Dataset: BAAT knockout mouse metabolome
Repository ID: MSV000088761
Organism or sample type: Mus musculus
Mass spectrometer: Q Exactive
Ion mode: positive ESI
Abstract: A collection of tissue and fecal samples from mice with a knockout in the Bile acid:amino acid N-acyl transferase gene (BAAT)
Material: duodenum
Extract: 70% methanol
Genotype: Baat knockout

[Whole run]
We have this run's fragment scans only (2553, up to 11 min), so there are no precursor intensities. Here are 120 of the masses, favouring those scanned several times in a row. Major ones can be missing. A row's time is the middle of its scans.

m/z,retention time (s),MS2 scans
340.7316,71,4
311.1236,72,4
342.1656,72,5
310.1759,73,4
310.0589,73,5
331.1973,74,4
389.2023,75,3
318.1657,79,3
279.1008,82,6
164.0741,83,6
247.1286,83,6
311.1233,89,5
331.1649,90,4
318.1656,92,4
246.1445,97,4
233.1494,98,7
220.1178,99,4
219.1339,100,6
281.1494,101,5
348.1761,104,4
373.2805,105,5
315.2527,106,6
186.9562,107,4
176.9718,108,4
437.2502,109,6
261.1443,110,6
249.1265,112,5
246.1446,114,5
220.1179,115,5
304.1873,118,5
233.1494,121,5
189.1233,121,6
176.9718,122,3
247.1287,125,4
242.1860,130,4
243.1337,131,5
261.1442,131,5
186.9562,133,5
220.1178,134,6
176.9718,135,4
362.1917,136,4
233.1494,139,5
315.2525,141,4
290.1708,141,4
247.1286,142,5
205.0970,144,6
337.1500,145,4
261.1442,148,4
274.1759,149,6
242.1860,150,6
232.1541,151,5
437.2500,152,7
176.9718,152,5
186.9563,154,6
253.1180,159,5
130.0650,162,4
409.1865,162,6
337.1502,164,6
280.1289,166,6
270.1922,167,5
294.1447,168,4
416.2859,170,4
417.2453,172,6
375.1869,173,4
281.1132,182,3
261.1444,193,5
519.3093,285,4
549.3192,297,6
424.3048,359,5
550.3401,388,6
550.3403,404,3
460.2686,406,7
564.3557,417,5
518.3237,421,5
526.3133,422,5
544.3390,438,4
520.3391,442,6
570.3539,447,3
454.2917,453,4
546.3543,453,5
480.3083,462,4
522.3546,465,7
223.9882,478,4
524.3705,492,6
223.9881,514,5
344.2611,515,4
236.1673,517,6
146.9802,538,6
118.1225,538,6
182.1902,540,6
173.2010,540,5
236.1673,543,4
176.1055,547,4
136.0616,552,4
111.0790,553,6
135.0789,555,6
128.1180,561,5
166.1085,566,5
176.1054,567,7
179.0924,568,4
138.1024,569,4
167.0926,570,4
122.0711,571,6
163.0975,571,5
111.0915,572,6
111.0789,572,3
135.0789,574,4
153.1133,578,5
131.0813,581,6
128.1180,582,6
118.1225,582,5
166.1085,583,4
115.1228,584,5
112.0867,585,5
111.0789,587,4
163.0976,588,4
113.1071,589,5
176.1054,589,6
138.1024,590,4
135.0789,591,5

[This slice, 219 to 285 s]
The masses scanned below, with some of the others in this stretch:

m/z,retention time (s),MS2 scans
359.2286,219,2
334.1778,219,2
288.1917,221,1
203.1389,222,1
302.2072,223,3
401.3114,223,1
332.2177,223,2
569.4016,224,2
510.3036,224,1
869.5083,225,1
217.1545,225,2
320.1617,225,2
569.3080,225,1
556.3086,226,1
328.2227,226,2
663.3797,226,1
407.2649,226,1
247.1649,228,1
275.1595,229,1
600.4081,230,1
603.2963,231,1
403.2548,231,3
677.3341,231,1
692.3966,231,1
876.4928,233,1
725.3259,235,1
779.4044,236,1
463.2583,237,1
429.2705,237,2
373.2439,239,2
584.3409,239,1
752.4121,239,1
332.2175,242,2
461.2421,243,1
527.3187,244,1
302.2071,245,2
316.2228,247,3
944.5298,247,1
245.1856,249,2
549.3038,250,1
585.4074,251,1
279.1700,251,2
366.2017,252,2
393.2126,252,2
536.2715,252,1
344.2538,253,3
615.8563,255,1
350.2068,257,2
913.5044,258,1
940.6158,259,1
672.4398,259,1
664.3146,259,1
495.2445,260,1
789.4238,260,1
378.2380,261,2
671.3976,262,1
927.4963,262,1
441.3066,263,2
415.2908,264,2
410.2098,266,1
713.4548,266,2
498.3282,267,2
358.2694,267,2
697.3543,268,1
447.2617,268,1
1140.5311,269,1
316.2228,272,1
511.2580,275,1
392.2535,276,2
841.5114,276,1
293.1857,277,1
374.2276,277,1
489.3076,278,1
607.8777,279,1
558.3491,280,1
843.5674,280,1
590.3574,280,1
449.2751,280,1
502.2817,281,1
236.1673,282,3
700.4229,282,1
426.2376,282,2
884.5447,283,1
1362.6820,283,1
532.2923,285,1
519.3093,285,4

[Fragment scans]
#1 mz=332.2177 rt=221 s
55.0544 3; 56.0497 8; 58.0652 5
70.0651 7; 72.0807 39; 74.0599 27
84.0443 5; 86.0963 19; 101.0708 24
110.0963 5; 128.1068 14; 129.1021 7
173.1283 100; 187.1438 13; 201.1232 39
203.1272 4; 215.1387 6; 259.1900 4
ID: Ion C15H30N3O5+, likely [M+H]+ of C15H29N3O5; structure open.
Candidates for C15H29N3O5 [M+H]+, with the chance of each:
  0.20 Thr-Val-Leu, CC(C)CC(NC(=O)C(NC(=O)C(N)C(C)O)C(C)C)C(=O)O
  0.14 Thr-Val-Ile, CCC(C)C(NC(=O)C(NC(=O)C(N)C(C)O)C(C)C)C(=O)O
  0.66 other
Annotated peaks:
  56.0497: C3H6N+
  58.0652: C3H8N+
  70.0651: C4H8N+
  72.0807: C4H10N+
  74.0599: C3H8NO+
  84.0443: C4H6NO+
  86.0963: C5H12N+
  101.0708: C4H9N2O+
  110.0963: C7H12N+
  128.1068: C7H14NO+
  129.1021: C6H13N2O+
  173.1283: C8H17N2O2+
  187.1438: C9H19N2O2+
  201.1232: C9H17N2O3+
  215.1387: C10H19N2O3+

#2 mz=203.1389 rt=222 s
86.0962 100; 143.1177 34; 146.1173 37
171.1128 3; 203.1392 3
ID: Tentatively methyl (2S)-2-[(2-aminoacetyl)amino]-4-methylpentanoate, COC(=O)C(CC(C)C)NC(=O)CN or a related isomer (C9H18N2O3, [M+H]+).
Annotated peaks:
  86.0962: C5H12N+
  143.1177: C7H15N2O+ loss of C2H4O2
  146.1173: C7H16NO2+ loss of C2H3NO
  203.1392: C9H19N2O3+ (precursor)

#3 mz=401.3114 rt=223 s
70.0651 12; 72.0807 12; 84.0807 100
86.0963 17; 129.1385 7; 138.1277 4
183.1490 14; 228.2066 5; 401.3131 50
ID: Ion formula probably C20H41N4O4+.
Annotated peaks:
  70.0651: C4H8N+
  72.0807: C4H10N+
  84.0807: C5H10N+
  86.0963: C5H12N+
  129.1385: C7H17N2+
  183.1490: C10H19N2O+
  228.2066: C12H26N3O+
  401.3131: C20H41N4O4+ (precursor)

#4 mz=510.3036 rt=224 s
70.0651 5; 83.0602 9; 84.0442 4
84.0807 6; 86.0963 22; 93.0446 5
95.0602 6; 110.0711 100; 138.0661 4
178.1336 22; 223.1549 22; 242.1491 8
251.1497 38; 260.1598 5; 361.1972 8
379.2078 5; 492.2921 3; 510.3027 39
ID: Ion C23H40N7O6+, likely [M+H]+ of C23H39N7O6; structure open.
Annotated peaks:
  70.0651: C4H8N+
  83.0602: C4H7N2+
  84.0807: C5H10N+
  86.0963: C5H12N+
  93.0446: C5H5N2+
  95.0602: C5H7N2+
  110.0711: C5H8N3+
  138.0661: C6H8N3O+
  178.1336: C10H16N3+
  223.1549: C11H19N4O+
  242.1491: C11H20N3O3+
  251.1497: C12H19N4O2+
  260.1598: C11H22N3O4+
  361.1972: C17H25N6O3+
  379.2078: C17H27N6O4+
  510.3027: C23H40N7O6+ (precursor)

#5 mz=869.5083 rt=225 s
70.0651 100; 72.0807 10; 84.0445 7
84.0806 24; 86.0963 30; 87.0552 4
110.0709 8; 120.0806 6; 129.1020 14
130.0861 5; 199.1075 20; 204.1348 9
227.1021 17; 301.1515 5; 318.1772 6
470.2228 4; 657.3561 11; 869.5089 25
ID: Ion C39H69N10O12+, likely [M+H]+ of C39H68N10O12; structure open.
Annotated peaks:
  70.0651: C4H8N+
  72.0807: C4H10N+
  84.0445: C4H6NO+
  84.0806: C5H10N+
  86.0963: C5H12N+
  87.0552: C3H7N2O+
  110.0709: C5H8N3+
  120.0806: C8H10N+
  129.1020: C6H13N2O+
  130.0861: C6H12NO2+
  199.1075: C9H15N2O3+
  204.1348: C8H18N3O3+
  227.1021: C10H15N2O4+
  869.5089: C39H69N10O12+ (precursor)

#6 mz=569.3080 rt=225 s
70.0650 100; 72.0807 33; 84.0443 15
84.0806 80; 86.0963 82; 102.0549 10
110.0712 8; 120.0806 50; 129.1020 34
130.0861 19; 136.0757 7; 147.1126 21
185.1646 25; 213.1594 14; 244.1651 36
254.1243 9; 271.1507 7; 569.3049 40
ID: By mass alone: 147.1126 C6H15N2O2+, 136.0757 C8H10NO+, 130.0861 C6H12NO2+, 129.1020 C6H13N2O+, 120.0806 C8H10N+, 110.0712 C5H8N3+, 102.0549 C4H8NO2+, 86.0963 C5H12N+, 84.0806 C5H10N+, 84.0443 C4H6NO+, 72.0807 C4H10N+, 70.0650 C4H8N+. Commonly read as 120.0806 (phenylalanine immonium), 86.0963 (leucine or isoleucine immonium), 84.0806 (lysine or pipecolate immonium), though other structures fit. Formula candidates: C29H41N6O6+, score 0.08.

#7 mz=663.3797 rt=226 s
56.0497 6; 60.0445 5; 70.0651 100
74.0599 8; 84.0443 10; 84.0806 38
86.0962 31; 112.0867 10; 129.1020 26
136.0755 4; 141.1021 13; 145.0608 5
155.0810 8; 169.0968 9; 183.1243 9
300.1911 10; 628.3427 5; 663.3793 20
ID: By mass alone: 169.0968 C8H13N2O2+, 155.0810 C7H11N2O2+, 141.1021 C7H13N2O+, 129.1020 C6H13N2O+, 112.0867 C5H10N3+, 86.0962 C5H12N+, 84.0806 C5H10N+, 84.0443 C4H6NO+, 74.0599 C3H8NO+, 70.0651 C4H8N+, 60.0445 C2H6NO+, 56.0497 C3H6N+. Commonly read as 86.0962 (leucine or isoleucine immonium), 84.0806 (lysine or pipecolate immonium), 70.0651 (proline immonium), though other structures fit. Formula candidates: C30H55N4O12+, score 0.10.

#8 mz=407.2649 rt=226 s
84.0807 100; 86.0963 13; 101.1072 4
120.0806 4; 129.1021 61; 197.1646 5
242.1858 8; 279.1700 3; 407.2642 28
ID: Ion C21H35N4O4+, likely [M+H]+ of C21H34N4O4; structure open. Class: Polypeptides.
Candidates for C21H34N4O4 [M+H]+, with the chance of each:
  0.17 Lys-Leu-Phe, CC(C)CC(NC(=O)C(N)CCCCN)C(=O)NC(Cc1ccccc1)C(=O)O
  0.12 Lys-Ile-Phe, CCC(C)C(NC(=O)C(N)CCCCN)C(=O)NC(Cc1ccccc1)C(=O)O
  0.05 Leu-Lys-Phe, CC(C)CC(N)C(=O)NC(CCCCN)C(=O)NC(Cc1ccccc1)C(=O)O
  0.66 other
Annotated peaks:
  84.0807: C5H10N+
  86.0963: C5H12N+
  101.1072: C5H13N2+
  129.1021: C6H13N2O+
  197.1646: C11H21N2O+
  242.1858: C12H24N3O2+
  407.2642: C21H35N4O4+ (precursor)

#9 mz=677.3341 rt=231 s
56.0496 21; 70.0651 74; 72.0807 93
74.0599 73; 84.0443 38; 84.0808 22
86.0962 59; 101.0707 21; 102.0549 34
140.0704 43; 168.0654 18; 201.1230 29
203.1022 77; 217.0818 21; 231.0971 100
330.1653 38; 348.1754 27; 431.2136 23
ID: Ion C28H49N6O13+, likely [M+H]+ of C28H48N6O13; structure open.
Candidates for C28H48N6O13 [M+H]+, with the chance of each:
  0.14 CC(C)CC(NC(=O)C(CC(=O)O)NC(=O)C(NC(=O)C(NC(=O)C(CCC(=O)O)NC(=O)C(N)C(C)O)C(C)C)C(C)O)C(=O)O (in silico)
  0.86 other
Annotated peaks:
  56.0496: C3H6N+
  70.0651: C4H8N+
  72.0807: C4H10N+
  74.0599: C3H8NO+
  84.0443: C4H6NO+
  84.0808: C5H10N+
  86.0962: C5H12N+
  101.0707: C4H9N2O+
  102.0549: C4H8NO2+
  140.0704: C7H10NO2+
  168.0654: C8H10NO3+
  201.1230: C9H17N2O3+
  203.1022: C8H15N2O4+
  217.0818: C8H13N2O5+
  231.0971: C9H15N2O5+
  330.1653: C14H24N3O6+
  431.2136: C18H31N4O8+

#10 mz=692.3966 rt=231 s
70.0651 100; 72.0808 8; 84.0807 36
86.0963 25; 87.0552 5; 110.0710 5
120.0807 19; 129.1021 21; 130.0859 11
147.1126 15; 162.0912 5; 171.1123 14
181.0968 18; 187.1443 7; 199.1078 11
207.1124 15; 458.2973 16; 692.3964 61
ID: Ion C33H54N7O9+, likely [M+H]+ of C33H53N7O9; structure open.
Candidates for C33H53N7O9 [M+H]+, with the chance of each:
  0.11 CC(C)CC(NC(=O)C(NC(=O)C1CCCN1C(=O)C(Cc1ccccc1)NC(=O)C(N)CO)C(C)O)C(=O)NC(CCCCN)C(=O)O (in silico)
  0.89 other
Annotated peaks:
  70.0651: C4H8N+
  72.0808: C4H10N+
  84.0807: C5H10N+
  86.0963: C5H12N+
  87.0552: C3H7N2O+
  110.0710: C5H8N3+
  120.0807: C8H10N+
  129.1021: C6H13N2O+
  130.0859: C6H12NO2+
  147.1126: C6H15N2O2+
  162.0912: C10H12NO+
  171.1123: C8H15N2O2+
  181.0968: C9H13N2O2+
  187.1443: C9H19N2O2+
  199.1078: C9H15N2O3+
  207.1124: C11H15N2O2+
  458.2973: C21H40N5O6+
  692.3964: C33H54N7O9+ (precursor)

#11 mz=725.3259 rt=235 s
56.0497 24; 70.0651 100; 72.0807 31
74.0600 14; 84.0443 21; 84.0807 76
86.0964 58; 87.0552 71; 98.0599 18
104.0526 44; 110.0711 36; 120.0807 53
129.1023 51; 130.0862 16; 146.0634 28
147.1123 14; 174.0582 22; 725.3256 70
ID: Ion C31H49N8O10S+, likely [M+H]+ of C31H48N8O10S; structure open.
Candidates for C31H48N8O10S [M+H]+, with the chance of each:
  0.20 CSCCC(NC(C)=O)C(=O)NC(CC(N)=O)C(=O)NC(Cc1ccccc1)C(=O)NC(CO)C(=O)NCC(=O)NC(CCCCN)C(=O)O (in silico)
  0.80 other
Annotated peaks:
  56.0497: C3H6N+
  70.0651: C4H8N+
  72.0807: C4H10N+
  74.0600: C3H8NO+
  84.0443: C4H6NO+
  84.0807: C5H10N+
  86.0964: C5H12N+
  87.0552: C3H7N2O+
  98.0599: C5H8NO+
  104.0526: C4H10NS+
  110.0711: C5H8N3+
  120.0807: C8H10N+
  129.1023: C6H13N2O+
  130.0862: C6H12NO2+
  146.0634: C6H12NOS+
  147.1123: C6H15N2O2+
  174.0582: C7H12NO2S+
  725.3256: C31H49N8O10S+ (precursor)

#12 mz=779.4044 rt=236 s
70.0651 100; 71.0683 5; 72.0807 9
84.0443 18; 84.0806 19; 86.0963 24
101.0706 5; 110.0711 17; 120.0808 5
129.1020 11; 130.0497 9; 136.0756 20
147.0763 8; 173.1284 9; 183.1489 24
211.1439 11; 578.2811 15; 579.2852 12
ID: By mass alone: 173.1284 C8H17N2O2+, 147.0763 C5H11N2O3+, 136.0756 C8H10NO+, 130.0497 C5H8NO3+, 129.1020 C6H13N2O+, 120.0808 C8H10N+, 110.0711 C5H8N3+, 86.0963 C5H12N+, 84.0806 C5H10N+, 84.0443 C4H6NO+, 72.0807 C4H10N+, 70.0651 C4H8N+. Commonly read as 136.0756 (tyrosine immonium), 110.0711 (histidine immonium), 86.0963 (leucine or isoleucine immonium), though other structures fit.

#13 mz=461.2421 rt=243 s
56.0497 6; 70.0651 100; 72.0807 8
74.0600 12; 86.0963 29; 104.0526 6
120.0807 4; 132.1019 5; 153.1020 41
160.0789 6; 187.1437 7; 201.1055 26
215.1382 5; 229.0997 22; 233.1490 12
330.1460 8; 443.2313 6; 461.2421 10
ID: Ion C20H37N4O6S+, likely [M+H]+ of C20H36N4O6S; structure open.
Candidates for C20H36N4O6S [M+H]+, with the chance of each:
  0.10 CCC(C)C(NC(=O)C(NC(=O)C(CCSC)NC(=O)C1CCCN1)C(C)O)C(=O)O (in silico)
  0.09 CSCCC(NC(=O)C1CCCN1)C(=O)NC(C(=O)NC(CC(C)C)C(=O)O)C(C)O (in silico)
  0.81 other
Annotated peaks:
  56.0497: C3H6N+
  70.0651: C4H8N+
  72.0807: C4H10N+
  74.0600: C3H8NO+
  86.0963: C5H12N+
  104.0526: C4H10NS+
  120.0807: C8H10N+
  132.1019: C6H14NO2+
  153.1020: C8H13N2O+
  160.0789: C7H14NOS+
  187.1437: C9H19N2O2+
  201.1055: C9H17N2OS+
  215.1382: C10H19N2O3+
  229.0997: C10H17N2O2S+
  233.1490: C10H21N2O4+
  443.2313: C20H35N4O5S+ loss of H2O
  461.2421: C20H37N4O6S+ (precursor)

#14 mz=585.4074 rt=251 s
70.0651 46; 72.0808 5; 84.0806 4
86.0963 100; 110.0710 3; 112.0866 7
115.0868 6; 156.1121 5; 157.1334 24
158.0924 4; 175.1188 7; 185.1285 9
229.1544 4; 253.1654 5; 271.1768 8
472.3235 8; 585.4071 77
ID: Ion C27H53N8O6+, likely [M+H]+ of C27H52N8O6; structure open.
Annotated peaks:
  70.0651: C4H8N+
  72.0808: C4H10N+
  86.0963: C5H12N+
  112.0866: C5H10N3+
  115.0868: C5H11N2O+
  156.1121: C7H14N3O+
  157.1334: C8H17N2O+
  175.1188: C6H15N4O2+
  185.1285: C9H17N2O2+
  253.1654: C12H21N4O2+
  271.1768: C12H23N4O3+
  472.3235: C21H42N7O5+
  585.4071: C27H53N8O6+ (precursor)

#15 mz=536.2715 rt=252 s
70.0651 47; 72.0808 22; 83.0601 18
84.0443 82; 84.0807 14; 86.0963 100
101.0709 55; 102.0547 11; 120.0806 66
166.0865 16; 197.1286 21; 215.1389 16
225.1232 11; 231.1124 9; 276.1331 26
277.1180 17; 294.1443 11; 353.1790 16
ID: Ion C25H38N5O8+, likely [M+H]+ of C25H37N5O8; structure open.
Candidates for C25H37N5O8 [M+H]+, with the chance of each:
  0.15 CC(C)CC(NC(=O)C(N)CCC(=O)O)C(=O)NC(CCC(N)=O)C(=O)NC(Cc1ccccc1)C(=O)O (in silico)
  0.85 other
Annotated peaks:
  70.0651: C4H8N+
  72.0808: C4H10N+
  83.0601: C4H7N2+
  84.0443: C4H6NO+
  84.0807: C5H10N+
  86.0963: C5H12N+
  101.0709: C4H9N2O+
  102.0547: C4H8NO2+
  120.0806: C8H10N+
  166.0865: C9H12NO2+
  197.1286: C10H17N2O2+
  215.1389: C10H19N2O3+
  225.1232: C11H17N2O3+
  231.1124: C13H15N2O2+
  276.1331: C14H18N3O3+
  277.1180: C14H17N2O4+
  294.1443: C14H20N3O4+

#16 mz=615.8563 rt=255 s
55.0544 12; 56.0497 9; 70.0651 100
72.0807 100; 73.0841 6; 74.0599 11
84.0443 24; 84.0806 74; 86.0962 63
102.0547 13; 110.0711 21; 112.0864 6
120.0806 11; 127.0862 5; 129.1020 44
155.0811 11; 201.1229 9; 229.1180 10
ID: By mass alone: 155.0811 C7H11N2O2+, 129.1020 C6H13N2O+, 127.0862 C6H11N2O+, 120.0806 C8H10N+, 112.0864 C5H10N3+, 110.0711 C5H8N3+, 102.0547 C4H8NO2+, 86.0962 C5H12N+, 84.0806 C5H10N+, 84.0443 C4H6NO+, 74.0599 C3H8NO+, 72.0807 C4H10N+, 70.0651 C4H8N+, 56.0497 C3H6N+, 55.0544 C4H7+. Commonly read as 110.0711 (histidine immonium), 86.0962 (leucine or isoleucine immonium), 84.0806 (lysine or pipecolate immonium), though other structures fit.

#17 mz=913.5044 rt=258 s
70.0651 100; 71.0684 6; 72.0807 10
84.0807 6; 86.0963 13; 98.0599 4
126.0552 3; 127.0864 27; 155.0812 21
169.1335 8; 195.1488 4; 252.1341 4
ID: By mass alone: 169.1335 C9H17N2O+, 155.0812 C7H11N2O2+, 127.0864 C6H11N2O+, 86.0963 C5H12N+, 84.0807 C5H10N+, 72.0807 C4H10N+, 70.0651 C4H8N+. Commonly read as 70.0651 (proline immonium), though other structures fit.

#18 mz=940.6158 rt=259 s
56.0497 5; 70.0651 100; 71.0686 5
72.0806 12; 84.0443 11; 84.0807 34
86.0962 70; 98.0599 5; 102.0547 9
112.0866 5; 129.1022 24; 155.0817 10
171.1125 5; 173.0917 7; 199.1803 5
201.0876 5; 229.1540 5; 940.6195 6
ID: By mass alone: 173.0917 C7H13N2O3+, 171.1125 C8H15N2O2+, 155.0817 C7H11N2O2+, 129.1022 C6H13N2O+, 102.0547 C4H8NO2+, 86.0962 C5H12N+, 84.0807 C5H10N+, 84.0443 C4H6NO+, 72.0806 C4H10N+, 70.0651 C4H8N+. Commonly read as 86.0962 (leucine or isoleucine immonium), 84.0807 (lysine or pipecolate immonium), 70.0651 (proline immonium), though other structures fit.

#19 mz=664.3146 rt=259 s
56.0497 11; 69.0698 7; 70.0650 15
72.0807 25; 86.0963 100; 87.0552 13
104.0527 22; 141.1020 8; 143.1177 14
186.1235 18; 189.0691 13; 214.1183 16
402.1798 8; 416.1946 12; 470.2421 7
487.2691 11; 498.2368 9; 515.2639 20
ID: Ion C27H50N7O8S2+, likely [M+H]+ of C27H49N7O8S2; structure open.
Candidates for C27H49N7O8S2 [M+H]+, with the chance of each:
  0.12 CCC(C)C(NC(=O)CNC(=O)C(N)CCSC)C(=O)NC(CC(N)=O)C(=O)NC(C(=O)NC(CCSC)C(=O)O)C(C)C (in silico)
  0.88 other
Annotated peaks:
  56.0497: C3H6N+
  69.0698: C5H9+
  70.0650: C4H8N+
  72.0807: C4H10N+
  86.0963: C5H12N+
  87.0552: C3H7N2O+
  104.0527: C4H10NS+
  141.1020: C7H13N2O+
  143.1177: C7H15N2O+
  186.1235: C8H16N3O2+
  214.1183: C9H16N3O3+
  402.1798: C16H28N5O5S+
  416.1946: C17H30N5O5S+
  470.2421: C21H36N5O5S+
  487.2691: C21H39N6O5S+
  515.2639: C22H39N6O6S+

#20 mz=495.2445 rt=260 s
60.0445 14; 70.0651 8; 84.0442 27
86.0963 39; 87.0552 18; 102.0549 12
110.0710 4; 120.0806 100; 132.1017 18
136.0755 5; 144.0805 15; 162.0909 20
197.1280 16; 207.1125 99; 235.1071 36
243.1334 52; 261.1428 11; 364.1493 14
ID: Ion C23H35N4O8+, likely [M+H]+ of C23H34N4O8; structure open. Class: Polypeptides.
Candidates for C23H34N4O8 [M+H]+, with the chance of each:
  0.12 CC(C)CC(NC(=O)C(CCC(=O)O)NC(=O)C(Cc1ccccc1)NC(=O)C(N)CO)C(=O)O (in silico)
  0.05 CCC(C)C(NC(=O)C(CCC(=O)O)NC(=O)C(Cc1ccccc1)NC(=O)C(N)CO)C(=O)O (in silico)
  0.83 other
Annotated peaks:
  60.0445: C2H6NO+
  70.0651: C4H8N+
  84.0442: C4H6NO+
  86.0963: C5H12N+
  87.0552: C3H7N2O+
  102.0549: C4H8NO2+
  110.0710: C5H8N3+
  120.0806: C8H10N+
  132.1017: C6H14NO2+
  136.0755: C8H10NO+
  144.0805: C10H10N+
  162.0909: C10H12NO+
  197.1280: C10H17N2O2+
  207.1125: C11H15N2O2+
  235.1071: C12H15N2O3+
  243.1334: C11H19N2O4+
  364.1493: C17H22N3O6+

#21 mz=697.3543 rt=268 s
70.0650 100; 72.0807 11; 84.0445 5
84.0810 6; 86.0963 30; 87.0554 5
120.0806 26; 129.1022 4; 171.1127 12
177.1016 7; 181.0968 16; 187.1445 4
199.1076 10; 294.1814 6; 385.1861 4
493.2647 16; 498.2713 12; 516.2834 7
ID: Ion C35H49N6O9+, likely [M+H]+ of C35H48N6O9; structure open.
Candidates for C35H48N6O9 [M+H]+, with the chance of each:
  0.19 CCC(C)C(NC(=O)C(NC(=O)C1CCCN1C(=O)C(Cc1ccccc1)NC(=O)CN)C(C)O)C(=O)NC(Cc1ccc(O)cc1)C(=O)O (in silico)
  0.81 other
Annotated peaks:
  70.0650: C4H8N+
  72.0807: C4H10N+
  84.0445: C4H6NO+
  84.0810: C5H10N+
  86.0963: C5H12N+
  87.0554: C3H7N2O+
  120.0806: C8H10N+
  171.1127: C8H15N2O2+
  177.1016: C10H13N2O+
  181.0968: C9H13N2O2+
  187.1445: C9H19N2O2+
  199.1076: C9H15N2O3+
  294.1814: C15H24N3O3+
  493.2647: C24H37N4O7+
  498.2713: C26H36N5O5+

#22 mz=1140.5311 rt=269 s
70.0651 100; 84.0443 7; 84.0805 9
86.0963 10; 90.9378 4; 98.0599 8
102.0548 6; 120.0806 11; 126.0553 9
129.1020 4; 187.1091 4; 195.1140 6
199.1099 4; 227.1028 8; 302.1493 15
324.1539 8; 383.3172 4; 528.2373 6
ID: By mass alone: 126.0553 C6H8NO2+, 120.0806 C8H10N+, 102.0548 C4H8NO2+, 98.0599 C5H8NO+, 86.0963 C5H12N+, 84.0805 C5H10N+, 84.0443 C4H6NO+, 70.0651 C4H8N+. Commonly read as 70.0651 (proline immonium), though other structures fit.

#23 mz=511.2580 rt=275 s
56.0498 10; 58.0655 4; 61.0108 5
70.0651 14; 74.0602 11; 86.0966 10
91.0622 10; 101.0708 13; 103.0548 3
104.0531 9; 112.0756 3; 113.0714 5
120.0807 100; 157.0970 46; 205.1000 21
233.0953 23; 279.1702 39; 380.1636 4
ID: Ion C24H39N4O6S+, likely [M+H]+ of C24H38N4O6S; structure open.
Annotated peaks:
  56.0498: C3H6N+
  61.0108: C2H5S+
  70.0651: C4H8N+
  74.0602: C3H8NO+
  86.0966: C5H12N+
  101.0708: C4H9N2O+
  104.0531: C4H10NS+
  113.0714: C5H9N2O+
  120.0807: C8H10N+
  157.0970: C7H13N2O2+
  279.1702: C15H23N2O3+
  380.1636: C18H26N3O4S+

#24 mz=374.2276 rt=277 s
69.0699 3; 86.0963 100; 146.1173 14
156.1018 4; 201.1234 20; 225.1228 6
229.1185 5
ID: Ion C17H32N3O6+, likely [M+H]+ of C17H31N3O6; structure open.
Annotated peaks:
  86.0963: C5H12N+
  146.1173: C7H16NO2+
  201.1234: C9H17N2O3+
  225.1228: C11H17N2O3+
  229.1185: C10H17N2O4+

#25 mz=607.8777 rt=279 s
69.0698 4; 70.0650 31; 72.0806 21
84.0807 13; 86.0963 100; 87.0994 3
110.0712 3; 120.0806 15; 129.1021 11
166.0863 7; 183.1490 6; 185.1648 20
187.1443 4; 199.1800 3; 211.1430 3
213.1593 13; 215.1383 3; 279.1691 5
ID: By mass alone: 166.0863 C9H12NO2+, 129.1021 C6H13N2O+, 120.0806 C8H10N+, 86.0963 C5H12N+, 84.0807 C5H10N+, 72.0806 C4H10N+, 70.0650 C4H8N+. Commonly read as 86.0963 (leucine or isoleucine immonium), 70.0650 (proline immonium), though other structures fit.

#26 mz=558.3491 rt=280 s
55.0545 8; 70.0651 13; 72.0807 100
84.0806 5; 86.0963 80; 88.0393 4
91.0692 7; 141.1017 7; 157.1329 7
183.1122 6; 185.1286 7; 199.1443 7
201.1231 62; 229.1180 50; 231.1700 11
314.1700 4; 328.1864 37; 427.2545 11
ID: Ion C26H48N5O8+, likely [M+H]+ of C26H47N5O8; structure open.
Annotated peaks:
  55.0545: C4H7+
  70.0651: C4H8N+
  72.0807: C4H10N+
  84.0806: C5H10N+
  86.0963: C5H12N+
  88.0393: C3H6NO2+
  141.1017: C7H13N2O+
  157.1329: C8H17N2O+
  183.1122: C9H15N2O2+
  185.1286: C9H17N2O2+
  199.1443: C10H19N2O2+
  201.1231: C9H17N2O3+
  229.1180: C10H17N2O4+
  231.1700: C11H23N2O3+
  314.1700: C14H24N3O5+
  328.1864: C15H26N3O5+
  427.2545: C20H35N4O6+

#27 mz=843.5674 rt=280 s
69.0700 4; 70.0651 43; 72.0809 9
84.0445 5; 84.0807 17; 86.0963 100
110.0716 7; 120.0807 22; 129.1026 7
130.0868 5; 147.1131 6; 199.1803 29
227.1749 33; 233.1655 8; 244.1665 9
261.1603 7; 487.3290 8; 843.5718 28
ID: Ion C44H75N8O8+, likely [M+H]+ of C44H74N8O8; structure open.
Annotated peaks:
  69.0700: C5H9+
  70.0651: C4H8N+
  72.0809: C4H10N+
  84.0445: C4H6NO+
  84.0807: C5H10N+
  86.0963: C5H12N+
  110.0716: C5H8N3+
  120.0807: C8H10N+
  129.1026: C6H13N2O+
  130.0868: C6H12NO2+
  147.1131: C6H15N2O2+
  199.1803: C11H23N2O+
  227.1749: C12H23N2O2+
  233.1655: C14H21N2O+
  261.1603: C15H21N2O2+
  843.5718: C44H75N8O8+ (precursor)

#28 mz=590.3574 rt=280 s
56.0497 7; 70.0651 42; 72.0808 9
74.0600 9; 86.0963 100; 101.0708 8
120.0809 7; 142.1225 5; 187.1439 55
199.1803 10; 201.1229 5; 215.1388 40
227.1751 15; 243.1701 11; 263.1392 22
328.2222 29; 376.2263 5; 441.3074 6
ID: Ion C27H52N5O7S+, likely [M+H]+ of C27H51N5O7S; structure open. Class: Carboxylic acids and derivatives.
Annotated peaks:
  56.0497: C3H6N+
  70.0651: C4H8N+
  72.0808: C4H10N+
  74.0600: C3H8NO+
  86.0963: C5H12N+
  101.0708: C4H9N2O+
  120.0809: C8H10N+
  142.1225: C8H16NO+
  187.1439: C9H19N2O2+
  199.1803: C11H23N2O+
  201.1229: C9H17N2O3+
  215.1388: C10H19N2O3+
  227.1751: C12H23N2O2+
  243.1701: C12H23N2O3+
  263.1392: C14H19N2O3+
  328.2222: C16H30N3O4+
  376.2263: C17H34N3O4S+
  441.3074: C22H41N4O5+

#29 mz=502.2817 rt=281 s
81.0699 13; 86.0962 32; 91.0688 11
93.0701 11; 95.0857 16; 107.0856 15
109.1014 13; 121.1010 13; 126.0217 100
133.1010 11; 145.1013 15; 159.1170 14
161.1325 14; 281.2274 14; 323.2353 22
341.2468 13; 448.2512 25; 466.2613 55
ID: Ion C25H44NO7S+, likely [M+H]+ of C25H43NO7S; structure open.
Candidates for C25H43NO7S [M+H]+, with the chance of each:
  0.12 CC(CC(=O)NCCS(=O)(=O)O)C1CCC2C3C(O)C(O)C4CC(O)CCC4(C)C3CCC12C (in silico)
  0.06 CC(CC(=O)NCCS(=O)(=O)O)C1CCC2C3C(O)CC4CC(O)CCC4(C)C3CC(O)C12C
  0.82 other
Annotated peaks:
  81.0699: C6H9+
  86.0962: C5H12N+
  93.0701: C7H9+
  95.0857: C7H11+
  107.0856: C8H11+
  109.1014: C8H13+
  121.1010: C9H13+
  126.0217: C2H8NO3S+
  133.1010: C10H13+
  145.1013: C11H13+
  159.1170: C12H15+
  161.1325: C12H17+
  323.2353: C23H31O+
  341.2468: C23H33O2+
  448.2512: C25H38NO4S+ loss of 3 H2O
  466.2613: C25H40NO5S+ loss of 2 H2O

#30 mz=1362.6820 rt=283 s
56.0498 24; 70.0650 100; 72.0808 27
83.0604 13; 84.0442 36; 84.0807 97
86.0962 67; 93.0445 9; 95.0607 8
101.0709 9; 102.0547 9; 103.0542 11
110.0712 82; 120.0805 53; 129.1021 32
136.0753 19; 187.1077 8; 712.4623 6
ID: By mass alone: 136.0753 C8H10NO+, 129.1021 C6H13N2O+, 120.0805 C8H10N+, 110.0712 C5H8N3+, 103.0542 C8H7+, 102.0547 C4H8NO2+, 101.0709 C4H9N2O+, 95.0607 C5H7N2+, 93.0445 C5H5N2+, 86.0962 C5H12N+, 84.0807 C5H10N+, 84.0442 C4H6NO+, 83.0604 C4H7N2+, 72.0808 C4H10N+, 70.0650 C4H8N+, 56.0498 C3H6N+. Commonly read as 136.0753 (tyrosine immonium), 120.0805 (phenylalanine immonium), 110.0712 (histidine immonium), though other structures fit.

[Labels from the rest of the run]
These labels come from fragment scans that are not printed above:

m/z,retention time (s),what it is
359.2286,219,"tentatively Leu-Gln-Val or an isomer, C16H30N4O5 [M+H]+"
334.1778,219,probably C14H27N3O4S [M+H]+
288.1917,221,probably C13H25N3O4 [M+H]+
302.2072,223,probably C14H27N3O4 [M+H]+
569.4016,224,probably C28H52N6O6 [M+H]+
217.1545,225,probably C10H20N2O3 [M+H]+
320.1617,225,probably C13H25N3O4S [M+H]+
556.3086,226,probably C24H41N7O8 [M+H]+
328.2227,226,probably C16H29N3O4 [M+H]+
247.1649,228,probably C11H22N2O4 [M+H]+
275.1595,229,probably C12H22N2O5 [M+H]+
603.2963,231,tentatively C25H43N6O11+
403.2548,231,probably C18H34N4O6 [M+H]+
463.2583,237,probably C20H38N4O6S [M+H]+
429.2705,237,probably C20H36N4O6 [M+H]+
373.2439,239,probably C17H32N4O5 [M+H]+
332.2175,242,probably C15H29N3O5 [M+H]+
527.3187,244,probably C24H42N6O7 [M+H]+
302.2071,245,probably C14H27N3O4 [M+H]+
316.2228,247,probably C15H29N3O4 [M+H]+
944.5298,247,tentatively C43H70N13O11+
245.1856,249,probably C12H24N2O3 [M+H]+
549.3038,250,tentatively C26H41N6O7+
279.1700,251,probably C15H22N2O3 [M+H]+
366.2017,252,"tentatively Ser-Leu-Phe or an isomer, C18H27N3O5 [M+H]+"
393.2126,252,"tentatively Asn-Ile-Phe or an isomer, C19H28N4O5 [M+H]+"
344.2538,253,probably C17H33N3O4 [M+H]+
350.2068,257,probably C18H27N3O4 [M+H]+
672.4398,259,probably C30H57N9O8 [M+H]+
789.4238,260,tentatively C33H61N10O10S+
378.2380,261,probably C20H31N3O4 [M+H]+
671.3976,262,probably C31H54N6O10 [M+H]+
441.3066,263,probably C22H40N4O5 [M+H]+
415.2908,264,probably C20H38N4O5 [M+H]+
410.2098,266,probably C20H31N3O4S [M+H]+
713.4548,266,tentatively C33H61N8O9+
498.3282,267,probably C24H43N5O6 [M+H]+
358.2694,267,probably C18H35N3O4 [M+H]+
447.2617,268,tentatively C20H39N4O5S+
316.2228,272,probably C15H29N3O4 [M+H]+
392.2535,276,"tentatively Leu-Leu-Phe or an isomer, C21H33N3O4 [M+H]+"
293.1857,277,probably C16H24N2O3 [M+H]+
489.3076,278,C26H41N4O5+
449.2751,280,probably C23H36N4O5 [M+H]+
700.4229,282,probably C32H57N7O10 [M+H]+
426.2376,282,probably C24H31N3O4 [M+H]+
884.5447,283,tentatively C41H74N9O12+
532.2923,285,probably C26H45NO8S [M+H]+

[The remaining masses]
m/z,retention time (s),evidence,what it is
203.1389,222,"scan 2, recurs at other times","tentatively methyl (2S)-2-[(2-aminoacetyl)amino]-4-methylpentanoate or an isomer, C9H18N2O3 [M+H]+ (perhaps background, or a peak's tail)"
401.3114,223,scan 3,tentatively C20H41N4O4+
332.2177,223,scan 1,probably C15H29N3O5 [M+H]+
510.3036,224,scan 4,probably C23H39N7O6 [M+H]+
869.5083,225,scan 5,probably C39H68N10O12 [M+H]+
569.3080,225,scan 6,unknown
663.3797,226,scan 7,unknown
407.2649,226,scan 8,probably C21H34N4O4 [M+H]+
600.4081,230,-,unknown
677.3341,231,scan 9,probably C28H48N6O13 [M+H]+
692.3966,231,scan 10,probably C33H53N7O9 [M+H]+
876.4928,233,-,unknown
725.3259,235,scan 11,probably C31H48N8O10S [M+H]+
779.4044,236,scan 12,unknown
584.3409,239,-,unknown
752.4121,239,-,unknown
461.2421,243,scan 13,probably C20H36N4O6S [M+H]+
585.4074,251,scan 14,probably C27H52N8O6 [M+H]+
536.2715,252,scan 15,probably C25H37N5O8 [M+H]+
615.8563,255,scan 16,unknown
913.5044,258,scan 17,unknown
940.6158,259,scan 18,unknown
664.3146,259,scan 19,probably C27H49N7O8S2 [M+H]+
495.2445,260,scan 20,probably C23H34N4O8 [M+H]+
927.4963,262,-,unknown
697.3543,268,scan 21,probably C35H48N6O9 [M+H]+
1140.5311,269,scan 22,unknown
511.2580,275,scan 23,probably C24H38N4O6S [M+H]+
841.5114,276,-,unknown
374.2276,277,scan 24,probably C17H31N3O6 [M+H]+
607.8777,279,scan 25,unknown
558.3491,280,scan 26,probably C26H47N5O8 [M+H]+
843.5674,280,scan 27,probably C44H74N8O8 [M+H]+
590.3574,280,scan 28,probably C27H51N5O7S [M+H]+
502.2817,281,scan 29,probably C25H43NO7S [M+H]+
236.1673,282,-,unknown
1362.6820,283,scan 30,unknown
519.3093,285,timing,probably [M+NH4]+ of the molecule that gives 502.2817 (C25H43NO7S)

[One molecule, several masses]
- At 281 s, 2 masses probably come from one molecule, C25H43NO7S: 502.2817 [M+H]+ and 519.3093 [M+NH4]+.